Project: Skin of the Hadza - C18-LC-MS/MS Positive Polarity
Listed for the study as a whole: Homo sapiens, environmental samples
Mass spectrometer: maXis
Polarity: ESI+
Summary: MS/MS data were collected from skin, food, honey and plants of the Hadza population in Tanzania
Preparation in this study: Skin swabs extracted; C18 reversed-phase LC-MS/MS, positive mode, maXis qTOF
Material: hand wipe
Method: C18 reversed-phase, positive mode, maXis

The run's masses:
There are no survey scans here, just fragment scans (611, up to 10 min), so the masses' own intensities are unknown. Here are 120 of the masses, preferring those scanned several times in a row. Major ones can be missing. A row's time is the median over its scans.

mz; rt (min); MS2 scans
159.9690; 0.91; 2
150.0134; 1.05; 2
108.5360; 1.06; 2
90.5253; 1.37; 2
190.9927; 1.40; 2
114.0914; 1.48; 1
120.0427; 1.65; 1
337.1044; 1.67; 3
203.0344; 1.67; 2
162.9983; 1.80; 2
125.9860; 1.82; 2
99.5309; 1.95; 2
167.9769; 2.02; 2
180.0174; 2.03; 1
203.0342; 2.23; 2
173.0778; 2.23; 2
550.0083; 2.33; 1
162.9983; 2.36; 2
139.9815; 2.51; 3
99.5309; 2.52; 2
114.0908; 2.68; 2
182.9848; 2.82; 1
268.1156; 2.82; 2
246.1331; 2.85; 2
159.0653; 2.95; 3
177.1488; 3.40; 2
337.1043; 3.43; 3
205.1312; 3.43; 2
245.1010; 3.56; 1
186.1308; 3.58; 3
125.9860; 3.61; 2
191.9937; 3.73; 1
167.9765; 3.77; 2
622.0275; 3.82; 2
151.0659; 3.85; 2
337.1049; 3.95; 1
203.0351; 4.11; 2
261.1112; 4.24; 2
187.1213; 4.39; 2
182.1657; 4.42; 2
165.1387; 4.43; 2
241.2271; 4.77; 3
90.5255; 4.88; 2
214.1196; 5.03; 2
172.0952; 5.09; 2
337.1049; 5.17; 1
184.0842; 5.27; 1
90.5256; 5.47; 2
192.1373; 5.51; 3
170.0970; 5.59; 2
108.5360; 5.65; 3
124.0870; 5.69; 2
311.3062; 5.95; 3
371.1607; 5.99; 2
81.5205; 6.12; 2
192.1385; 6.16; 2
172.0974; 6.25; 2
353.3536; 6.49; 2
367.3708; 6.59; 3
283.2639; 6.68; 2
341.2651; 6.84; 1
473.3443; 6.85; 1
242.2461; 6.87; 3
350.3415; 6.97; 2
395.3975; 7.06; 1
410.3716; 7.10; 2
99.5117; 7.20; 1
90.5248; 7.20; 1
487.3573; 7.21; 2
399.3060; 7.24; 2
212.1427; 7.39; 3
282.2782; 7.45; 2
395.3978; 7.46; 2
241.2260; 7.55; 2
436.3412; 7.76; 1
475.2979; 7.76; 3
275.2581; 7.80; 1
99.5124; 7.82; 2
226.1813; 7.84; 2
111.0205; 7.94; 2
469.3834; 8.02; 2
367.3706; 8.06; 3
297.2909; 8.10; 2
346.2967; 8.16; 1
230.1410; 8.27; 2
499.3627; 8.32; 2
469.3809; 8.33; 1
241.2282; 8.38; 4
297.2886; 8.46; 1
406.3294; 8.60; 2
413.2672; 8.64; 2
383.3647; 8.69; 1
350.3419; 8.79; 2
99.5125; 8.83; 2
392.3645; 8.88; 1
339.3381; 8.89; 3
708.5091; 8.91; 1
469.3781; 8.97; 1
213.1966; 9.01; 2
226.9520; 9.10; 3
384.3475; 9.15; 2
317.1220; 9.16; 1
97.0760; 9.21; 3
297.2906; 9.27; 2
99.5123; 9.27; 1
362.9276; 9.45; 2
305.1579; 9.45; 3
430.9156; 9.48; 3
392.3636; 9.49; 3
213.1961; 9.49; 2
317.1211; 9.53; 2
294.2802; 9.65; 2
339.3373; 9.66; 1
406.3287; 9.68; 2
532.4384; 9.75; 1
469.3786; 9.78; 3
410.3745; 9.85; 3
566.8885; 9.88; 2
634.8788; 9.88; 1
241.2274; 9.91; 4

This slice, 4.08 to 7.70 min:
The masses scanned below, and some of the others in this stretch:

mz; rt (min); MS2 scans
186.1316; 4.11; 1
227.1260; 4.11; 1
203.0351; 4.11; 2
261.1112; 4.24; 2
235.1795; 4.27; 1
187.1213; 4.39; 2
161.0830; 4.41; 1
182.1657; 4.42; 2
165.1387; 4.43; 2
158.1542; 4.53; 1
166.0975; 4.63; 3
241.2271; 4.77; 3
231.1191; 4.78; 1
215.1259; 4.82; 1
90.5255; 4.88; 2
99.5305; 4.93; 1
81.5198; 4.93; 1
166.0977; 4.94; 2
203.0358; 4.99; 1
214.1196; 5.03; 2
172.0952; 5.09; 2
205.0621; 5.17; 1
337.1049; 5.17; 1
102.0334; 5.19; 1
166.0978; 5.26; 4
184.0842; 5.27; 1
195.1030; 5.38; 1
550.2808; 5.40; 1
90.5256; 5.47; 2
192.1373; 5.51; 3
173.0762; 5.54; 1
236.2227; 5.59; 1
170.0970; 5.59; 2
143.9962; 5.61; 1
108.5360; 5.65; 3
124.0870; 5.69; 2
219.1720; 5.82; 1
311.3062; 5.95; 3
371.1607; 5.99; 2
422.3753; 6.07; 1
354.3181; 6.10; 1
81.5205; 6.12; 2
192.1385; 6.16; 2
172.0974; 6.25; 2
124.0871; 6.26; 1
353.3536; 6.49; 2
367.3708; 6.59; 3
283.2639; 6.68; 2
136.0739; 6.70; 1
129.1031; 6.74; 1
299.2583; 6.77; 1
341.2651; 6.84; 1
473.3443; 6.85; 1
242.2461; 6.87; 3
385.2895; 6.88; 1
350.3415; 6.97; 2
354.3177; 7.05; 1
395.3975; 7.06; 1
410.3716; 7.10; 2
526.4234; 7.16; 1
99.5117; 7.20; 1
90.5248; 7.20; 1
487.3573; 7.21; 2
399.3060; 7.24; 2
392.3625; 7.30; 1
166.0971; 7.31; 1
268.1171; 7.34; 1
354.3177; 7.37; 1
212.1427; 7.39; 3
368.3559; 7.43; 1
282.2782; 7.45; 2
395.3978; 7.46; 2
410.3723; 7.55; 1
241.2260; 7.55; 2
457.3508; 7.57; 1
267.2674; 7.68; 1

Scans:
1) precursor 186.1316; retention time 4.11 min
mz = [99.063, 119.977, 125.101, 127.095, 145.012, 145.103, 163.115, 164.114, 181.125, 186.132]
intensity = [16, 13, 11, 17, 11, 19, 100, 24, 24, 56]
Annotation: No annotation.

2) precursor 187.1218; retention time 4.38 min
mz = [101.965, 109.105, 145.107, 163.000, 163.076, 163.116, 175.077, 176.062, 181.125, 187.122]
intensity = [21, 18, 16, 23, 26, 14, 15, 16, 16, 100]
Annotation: Tentative composition C10H16N2Na+. Another ion of the same compound would help confirm this. Much of the strong signal is not assigned to this ion.

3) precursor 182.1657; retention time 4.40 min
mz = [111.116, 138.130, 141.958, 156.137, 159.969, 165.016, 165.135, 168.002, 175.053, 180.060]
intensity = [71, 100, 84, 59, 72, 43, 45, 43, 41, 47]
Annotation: Tentative composition C10H20N3+. Much of the strong signal is not assigned to this ion.

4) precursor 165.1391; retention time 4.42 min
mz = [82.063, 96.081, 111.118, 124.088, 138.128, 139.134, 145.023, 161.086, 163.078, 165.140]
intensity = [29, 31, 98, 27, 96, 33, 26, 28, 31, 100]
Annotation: C10H17N2+; most likely C10H16N2 as [M+H]+. No structure assigned.

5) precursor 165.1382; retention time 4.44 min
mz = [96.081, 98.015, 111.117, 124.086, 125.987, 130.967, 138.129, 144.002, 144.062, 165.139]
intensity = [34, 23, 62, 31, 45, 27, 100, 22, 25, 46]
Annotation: Ion formula C10H17N2+; adduct and structure open. A better scan would help confirm this. Much of the strong signal is not assigned to this ion.

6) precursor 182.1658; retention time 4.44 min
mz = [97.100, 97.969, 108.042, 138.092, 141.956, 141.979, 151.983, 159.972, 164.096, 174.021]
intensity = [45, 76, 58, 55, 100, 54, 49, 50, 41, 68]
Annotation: Elutes with scan 4, and the two masses fit one molecule, C10H16N2, as [M+H]+ there and [M+NH4]+ here. The ion is then C10H20N3+.

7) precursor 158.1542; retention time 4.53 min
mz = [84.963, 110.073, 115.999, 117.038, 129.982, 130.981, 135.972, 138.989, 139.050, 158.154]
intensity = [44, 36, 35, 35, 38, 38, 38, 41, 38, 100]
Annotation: Tentative composition C9H20NO+. Much of the strong signal is not assigned to this ion.

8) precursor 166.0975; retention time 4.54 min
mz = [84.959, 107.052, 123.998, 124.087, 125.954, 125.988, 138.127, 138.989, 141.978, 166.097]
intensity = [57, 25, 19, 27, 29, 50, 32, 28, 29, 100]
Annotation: Tentative composition C8H12N3O+. A better scan would help confirm this. Much of the strong signal is not assigned to this ion.

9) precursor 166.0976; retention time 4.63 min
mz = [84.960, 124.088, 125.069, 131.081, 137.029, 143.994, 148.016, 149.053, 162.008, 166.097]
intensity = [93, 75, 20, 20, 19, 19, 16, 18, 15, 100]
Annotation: Tentative composition C8H12N3O+. A better scan would help confirm this. Much of the strong signal is not assigned to this ion.

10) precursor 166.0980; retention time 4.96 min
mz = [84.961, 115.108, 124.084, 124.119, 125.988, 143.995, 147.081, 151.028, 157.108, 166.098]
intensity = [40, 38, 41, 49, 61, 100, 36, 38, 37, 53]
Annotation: Tentative composition C8H12N3O+. A better scan would help confirm this. Much of the strong signal is not assigned to this ion.

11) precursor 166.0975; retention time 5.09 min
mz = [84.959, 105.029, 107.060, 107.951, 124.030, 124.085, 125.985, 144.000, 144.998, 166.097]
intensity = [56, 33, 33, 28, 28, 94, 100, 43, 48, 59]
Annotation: Tentative composition C8H12N3O+. A better scan would help confirm this. Much of the strong signal is not assigned to this ion.

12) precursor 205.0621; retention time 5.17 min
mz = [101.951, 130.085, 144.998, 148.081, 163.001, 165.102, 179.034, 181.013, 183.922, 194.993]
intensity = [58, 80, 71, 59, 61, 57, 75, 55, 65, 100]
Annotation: Tentative composition C13H10NaO+. Another ion of the same compound would help confirm this. Much of the strong signal is not assigned to this ion.

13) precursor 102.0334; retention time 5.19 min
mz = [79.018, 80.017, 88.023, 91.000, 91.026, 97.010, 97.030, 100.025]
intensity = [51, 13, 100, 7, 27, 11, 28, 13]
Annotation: Unassigned.

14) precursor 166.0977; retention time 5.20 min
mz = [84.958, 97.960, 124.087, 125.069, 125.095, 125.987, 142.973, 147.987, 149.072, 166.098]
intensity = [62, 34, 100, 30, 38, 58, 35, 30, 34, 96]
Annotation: Tentative composition C8H12N3O+. A better scan would help confirm this.

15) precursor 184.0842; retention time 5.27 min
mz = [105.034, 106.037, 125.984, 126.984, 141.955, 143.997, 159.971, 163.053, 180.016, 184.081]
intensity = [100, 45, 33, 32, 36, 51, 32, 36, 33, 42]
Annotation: Tentative composition C13H11O+. What was isolated is the M+1 isotope of that ion.

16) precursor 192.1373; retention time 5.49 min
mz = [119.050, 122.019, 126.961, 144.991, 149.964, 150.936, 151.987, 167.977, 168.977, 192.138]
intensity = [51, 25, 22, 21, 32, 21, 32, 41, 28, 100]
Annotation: Ion formula C12H18NO+; adduct and structure open. A better scan would help confirm this. Much of the strong signal is not assigned to this ion.

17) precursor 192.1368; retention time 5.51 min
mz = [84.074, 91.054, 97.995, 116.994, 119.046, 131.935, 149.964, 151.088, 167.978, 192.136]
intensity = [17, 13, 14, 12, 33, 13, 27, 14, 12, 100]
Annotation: Low-mass fragments fit 91.054 C7H7+.

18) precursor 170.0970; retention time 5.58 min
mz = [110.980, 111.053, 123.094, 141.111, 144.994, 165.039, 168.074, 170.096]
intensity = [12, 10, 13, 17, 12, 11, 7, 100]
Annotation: Ion formula C12H12N+; adduct and structure open. A better scan would help confirm this.

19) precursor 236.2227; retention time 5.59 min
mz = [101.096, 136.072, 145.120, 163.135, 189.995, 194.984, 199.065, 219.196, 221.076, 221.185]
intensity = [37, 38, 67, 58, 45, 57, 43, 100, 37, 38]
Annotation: Tentative composition C12H30NO3+. Much of the strong signal is not assigned to this ion.

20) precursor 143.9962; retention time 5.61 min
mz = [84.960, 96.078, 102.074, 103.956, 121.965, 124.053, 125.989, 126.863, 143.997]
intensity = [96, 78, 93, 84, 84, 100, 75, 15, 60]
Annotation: Reads as inorganic or metal-containing ion. A better scan would help confirm this.

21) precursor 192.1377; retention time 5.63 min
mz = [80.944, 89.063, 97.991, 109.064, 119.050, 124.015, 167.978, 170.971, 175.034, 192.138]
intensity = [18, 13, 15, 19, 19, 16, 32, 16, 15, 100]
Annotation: Tentative composition C12H18NO+. A better scan would help confirm this.

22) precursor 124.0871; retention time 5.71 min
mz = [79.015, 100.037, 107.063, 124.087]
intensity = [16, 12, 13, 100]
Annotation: C6H10N3+; most likely C6H9N3 as [M+H]+. No structure assigned.

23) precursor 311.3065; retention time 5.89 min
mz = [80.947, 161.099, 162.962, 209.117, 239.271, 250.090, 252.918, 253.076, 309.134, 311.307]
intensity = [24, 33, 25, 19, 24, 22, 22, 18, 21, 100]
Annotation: Tentative composition C19H39N2O+. A better scan would help confirm this. Much of the strong signal is not assigned to this ion.

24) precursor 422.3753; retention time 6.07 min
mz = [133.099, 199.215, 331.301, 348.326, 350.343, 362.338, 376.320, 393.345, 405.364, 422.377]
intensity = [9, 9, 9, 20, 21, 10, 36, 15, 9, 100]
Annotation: Candidate ion formulas, none certain: C25H48N3O2+, score 0.10.

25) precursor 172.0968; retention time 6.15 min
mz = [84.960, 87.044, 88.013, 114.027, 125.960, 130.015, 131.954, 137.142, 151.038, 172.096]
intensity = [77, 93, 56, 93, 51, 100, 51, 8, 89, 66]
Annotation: Ion formula C8H14NO3+; adduct and structure open. A better scan would help confirm this. Much of the strong signal is not assigned to this ion.

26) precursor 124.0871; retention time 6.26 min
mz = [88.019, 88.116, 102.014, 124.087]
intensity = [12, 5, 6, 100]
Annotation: Tentative composition C6H10N3+.

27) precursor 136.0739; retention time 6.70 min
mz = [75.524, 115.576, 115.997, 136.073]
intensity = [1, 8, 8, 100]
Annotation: Tentative composition C6H11NNaO+. A better scan would help confirm this.

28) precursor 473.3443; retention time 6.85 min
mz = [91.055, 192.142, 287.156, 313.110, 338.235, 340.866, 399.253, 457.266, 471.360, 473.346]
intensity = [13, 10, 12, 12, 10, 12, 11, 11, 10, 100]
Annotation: Tentative composition C24H50NaO7+. Another ion of the same compound would help confirm this.

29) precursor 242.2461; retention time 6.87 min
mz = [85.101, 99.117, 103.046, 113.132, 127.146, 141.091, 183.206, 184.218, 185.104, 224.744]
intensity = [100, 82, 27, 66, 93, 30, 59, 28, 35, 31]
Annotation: Low-mass fragments fit 113.132 C8H17+, 99.117 C7H15+, 85.101 C6H13+.

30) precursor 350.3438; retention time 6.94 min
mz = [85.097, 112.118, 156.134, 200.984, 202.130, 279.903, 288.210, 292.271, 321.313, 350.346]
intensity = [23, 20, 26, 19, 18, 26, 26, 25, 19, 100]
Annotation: Unassigned.

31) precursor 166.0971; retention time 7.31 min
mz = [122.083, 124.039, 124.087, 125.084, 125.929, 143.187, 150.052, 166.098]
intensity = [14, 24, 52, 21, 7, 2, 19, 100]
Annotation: C8H12N3O+; most likely C8H11N3O as [M+H]+. No structure assigned. A better scan would help confirm this.
Peak assignments: 166.098 C8H12N3O+ precursor; 124.087 C6H10N3+

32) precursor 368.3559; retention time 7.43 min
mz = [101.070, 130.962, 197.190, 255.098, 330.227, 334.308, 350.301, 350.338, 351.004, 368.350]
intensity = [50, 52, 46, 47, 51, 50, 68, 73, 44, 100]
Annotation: Tentative composition C23H46NO2+. A better scan would help confirm this. Much of the strong signal is not assigned to this ion.

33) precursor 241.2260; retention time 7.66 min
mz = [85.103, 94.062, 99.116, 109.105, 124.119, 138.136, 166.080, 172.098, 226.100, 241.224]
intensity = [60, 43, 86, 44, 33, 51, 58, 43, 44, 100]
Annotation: Low-mass fragments fit 99.116 C7H15+.

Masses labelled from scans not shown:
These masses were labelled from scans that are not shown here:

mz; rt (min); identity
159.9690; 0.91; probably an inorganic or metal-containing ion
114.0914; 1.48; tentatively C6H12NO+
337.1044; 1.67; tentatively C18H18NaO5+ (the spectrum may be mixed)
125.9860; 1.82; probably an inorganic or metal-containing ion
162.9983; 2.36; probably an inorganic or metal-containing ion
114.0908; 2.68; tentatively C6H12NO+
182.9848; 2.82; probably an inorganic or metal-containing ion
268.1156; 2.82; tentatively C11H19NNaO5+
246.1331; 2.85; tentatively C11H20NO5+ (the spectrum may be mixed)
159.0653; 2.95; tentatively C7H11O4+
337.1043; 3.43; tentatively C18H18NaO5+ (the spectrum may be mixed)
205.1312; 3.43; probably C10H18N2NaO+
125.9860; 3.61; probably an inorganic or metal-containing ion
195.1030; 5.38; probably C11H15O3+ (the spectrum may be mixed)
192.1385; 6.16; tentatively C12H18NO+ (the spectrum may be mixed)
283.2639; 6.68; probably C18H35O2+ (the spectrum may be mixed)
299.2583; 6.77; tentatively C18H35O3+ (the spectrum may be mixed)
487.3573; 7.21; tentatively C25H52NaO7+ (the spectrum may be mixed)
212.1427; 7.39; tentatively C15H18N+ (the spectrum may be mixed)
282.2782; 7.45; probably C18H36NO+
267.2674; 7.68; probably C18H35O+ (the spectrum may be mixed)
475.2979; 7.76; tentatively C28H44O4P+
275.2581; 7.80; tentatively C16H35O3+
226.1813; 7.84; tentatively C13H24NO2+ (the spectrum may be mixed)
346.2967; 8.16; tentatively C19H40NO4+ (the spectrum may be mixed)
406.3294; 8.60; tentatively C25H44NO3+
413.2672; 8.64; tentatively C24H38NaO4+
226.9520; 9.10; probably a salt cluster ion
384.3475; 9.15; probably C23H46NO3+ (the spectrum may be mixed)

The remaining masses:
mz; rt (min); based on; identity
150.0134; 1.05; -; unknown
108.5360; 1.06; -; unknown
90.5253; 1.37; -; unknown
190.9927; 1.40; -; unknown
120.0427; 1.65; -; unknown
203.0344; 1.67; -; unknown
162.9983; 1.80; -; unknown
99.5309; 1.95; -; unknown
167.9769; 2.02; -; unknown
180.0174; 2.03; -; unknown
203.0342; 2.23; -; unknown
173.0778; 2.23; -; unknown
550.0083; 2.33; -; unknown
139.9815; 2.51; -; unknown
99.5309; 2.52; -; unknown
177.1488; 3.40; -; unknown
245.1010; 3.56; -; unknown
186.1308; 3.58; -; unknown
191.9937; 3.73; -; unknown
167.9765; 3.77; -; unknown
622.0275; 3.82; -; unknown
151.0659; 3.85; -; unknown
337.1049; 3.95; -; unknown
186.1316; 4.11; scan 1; unknown
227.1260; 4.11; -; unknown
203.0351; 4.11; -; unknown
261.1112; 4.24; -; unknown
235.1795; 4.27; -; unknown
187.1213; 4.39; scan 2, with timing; probably [M+Na]+ of the molecule that gives 165.1387 (C10H16N2)
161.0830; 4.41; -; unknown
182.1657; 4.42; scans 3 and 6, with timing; probably [M+NH4]+ of the molecule that gives 165.1387 (C10H16N2)
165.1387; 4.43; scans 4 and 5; probably C10H16N2 [M+H]+
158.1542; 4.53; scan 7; tentatively C9H20NO+ (the spectrum may be mixed)
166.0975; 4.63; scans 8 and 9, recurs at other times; tentatively C8H12N3O+ (the spectrum may be mixed) (perhaps background, or a peak's tail)
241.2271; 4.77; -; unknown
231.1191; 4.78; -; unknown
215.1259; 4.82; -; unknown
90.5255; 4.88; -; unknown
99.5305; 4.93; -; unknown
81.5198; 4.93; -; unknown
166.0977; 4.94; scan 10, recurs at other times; tentatively C8H12N3O+ (the spectrum may be mixed) (perhaps background, or a peak's tail)
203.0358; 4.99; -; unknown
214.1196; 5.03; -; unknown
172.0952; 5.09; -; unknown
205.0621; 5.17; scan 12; tentatively C13H10NaO+ (the spectrum may be mixed)
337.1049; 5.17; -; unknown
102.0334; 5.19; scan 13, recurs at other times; unknown (perhaps background, or a peak's tail)
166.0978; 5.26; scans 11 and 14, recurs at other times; tentatively C8H12N3O+ (the spectrum may be mixed) (perhaps background, or a peak's tail)
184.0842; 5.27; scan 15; perhaps an isotope peak of C13H11O+
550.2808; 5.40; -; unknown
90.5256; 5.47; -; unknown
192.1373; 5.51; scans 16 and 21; probably C12H18NO+ (the spectrum may be mixed)
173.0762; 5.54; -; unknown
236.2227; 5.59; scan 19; tentatively C12H30NO3+ (the spectrum may be mixed)
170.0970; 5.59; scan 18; probably C12H12N+
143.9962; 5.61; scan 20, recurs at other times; probably an inorganic or metal-containing ion (perhaps background, or a peak's tail)
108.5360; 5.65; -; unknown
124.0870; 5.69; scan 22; probably C6H9N3 [M+H]+
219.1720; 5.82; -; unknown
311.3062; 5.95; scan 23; tentatively C19H39N2O+ (the spectrum may be mixed)
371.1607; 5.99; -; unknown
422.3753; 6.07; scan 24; unknown
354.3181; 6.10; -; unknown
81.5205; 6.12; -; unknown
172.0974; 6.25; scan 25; probably C8H14NO3+ (the spectrum may be mixed)
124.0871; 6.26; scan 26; tentatively C6H10N3+
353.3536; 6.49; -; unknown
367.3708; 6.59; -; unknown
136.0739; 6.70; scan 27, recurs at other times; tentatively C6H11NNaO+ (perhaps background, or a peak's tail)
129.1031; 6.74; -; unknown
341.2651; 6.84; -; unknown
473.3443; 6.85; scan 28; tentatively C24H50NaO7+
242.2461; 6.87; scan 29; unknown
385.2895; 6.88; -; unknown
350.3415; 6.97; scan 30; unknown
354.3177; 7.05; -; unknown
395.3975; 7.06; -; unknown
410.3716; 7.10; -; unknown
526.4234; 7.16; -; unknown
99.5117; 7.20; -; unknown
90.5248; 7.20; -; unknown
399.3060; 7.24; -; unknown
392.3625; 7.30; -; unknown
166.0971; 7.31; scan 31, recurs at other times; probably C8H11N3O [M+H]+ (perhaps background, or a peak's tail)
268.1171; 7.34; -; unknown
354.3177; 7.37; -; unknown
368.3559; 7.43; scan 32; tentatively C23H46NO2+ (the spectrum may be mixed)
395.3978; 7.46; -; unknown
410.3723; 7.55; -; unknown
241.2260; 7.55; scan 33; unknown
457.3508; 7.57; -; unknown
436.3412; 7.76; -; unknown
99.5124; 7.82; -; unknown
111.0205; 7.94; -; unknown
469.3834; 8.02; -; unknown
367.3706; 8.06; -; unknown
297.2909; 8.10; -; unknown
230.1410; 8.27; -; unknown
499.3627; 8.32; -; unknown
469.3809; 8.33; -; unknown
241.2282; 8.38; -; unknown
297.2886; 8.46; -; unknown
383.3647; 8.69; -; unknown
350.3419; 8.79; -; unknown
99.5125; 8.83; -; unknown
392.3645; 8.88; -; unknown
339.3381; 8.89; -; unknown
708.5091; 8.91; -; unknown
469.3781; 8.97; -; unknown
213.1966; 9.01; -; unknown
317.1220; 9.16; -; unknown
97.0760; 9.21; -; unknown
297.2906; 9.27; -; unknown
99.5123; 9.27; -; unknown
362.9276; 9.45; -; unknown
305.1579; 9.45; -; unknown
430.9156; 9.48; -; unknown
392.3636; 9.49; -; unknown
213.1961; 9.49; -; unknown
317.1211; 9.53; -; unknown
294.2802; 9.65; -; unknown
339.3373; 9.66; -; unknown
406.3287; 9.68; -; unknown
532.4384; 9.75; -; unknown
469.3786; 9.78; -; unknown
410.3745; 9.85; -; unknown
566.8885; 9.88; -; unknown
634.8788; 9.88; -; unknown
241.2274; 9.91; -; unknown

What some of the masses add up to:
- At 4.43 min, 3 masses probably come from one molecule, C10H16N2: 165.1387 [M+H]+, 187.1213 [M+Na]+ and 182.1657 [M+NH4]+.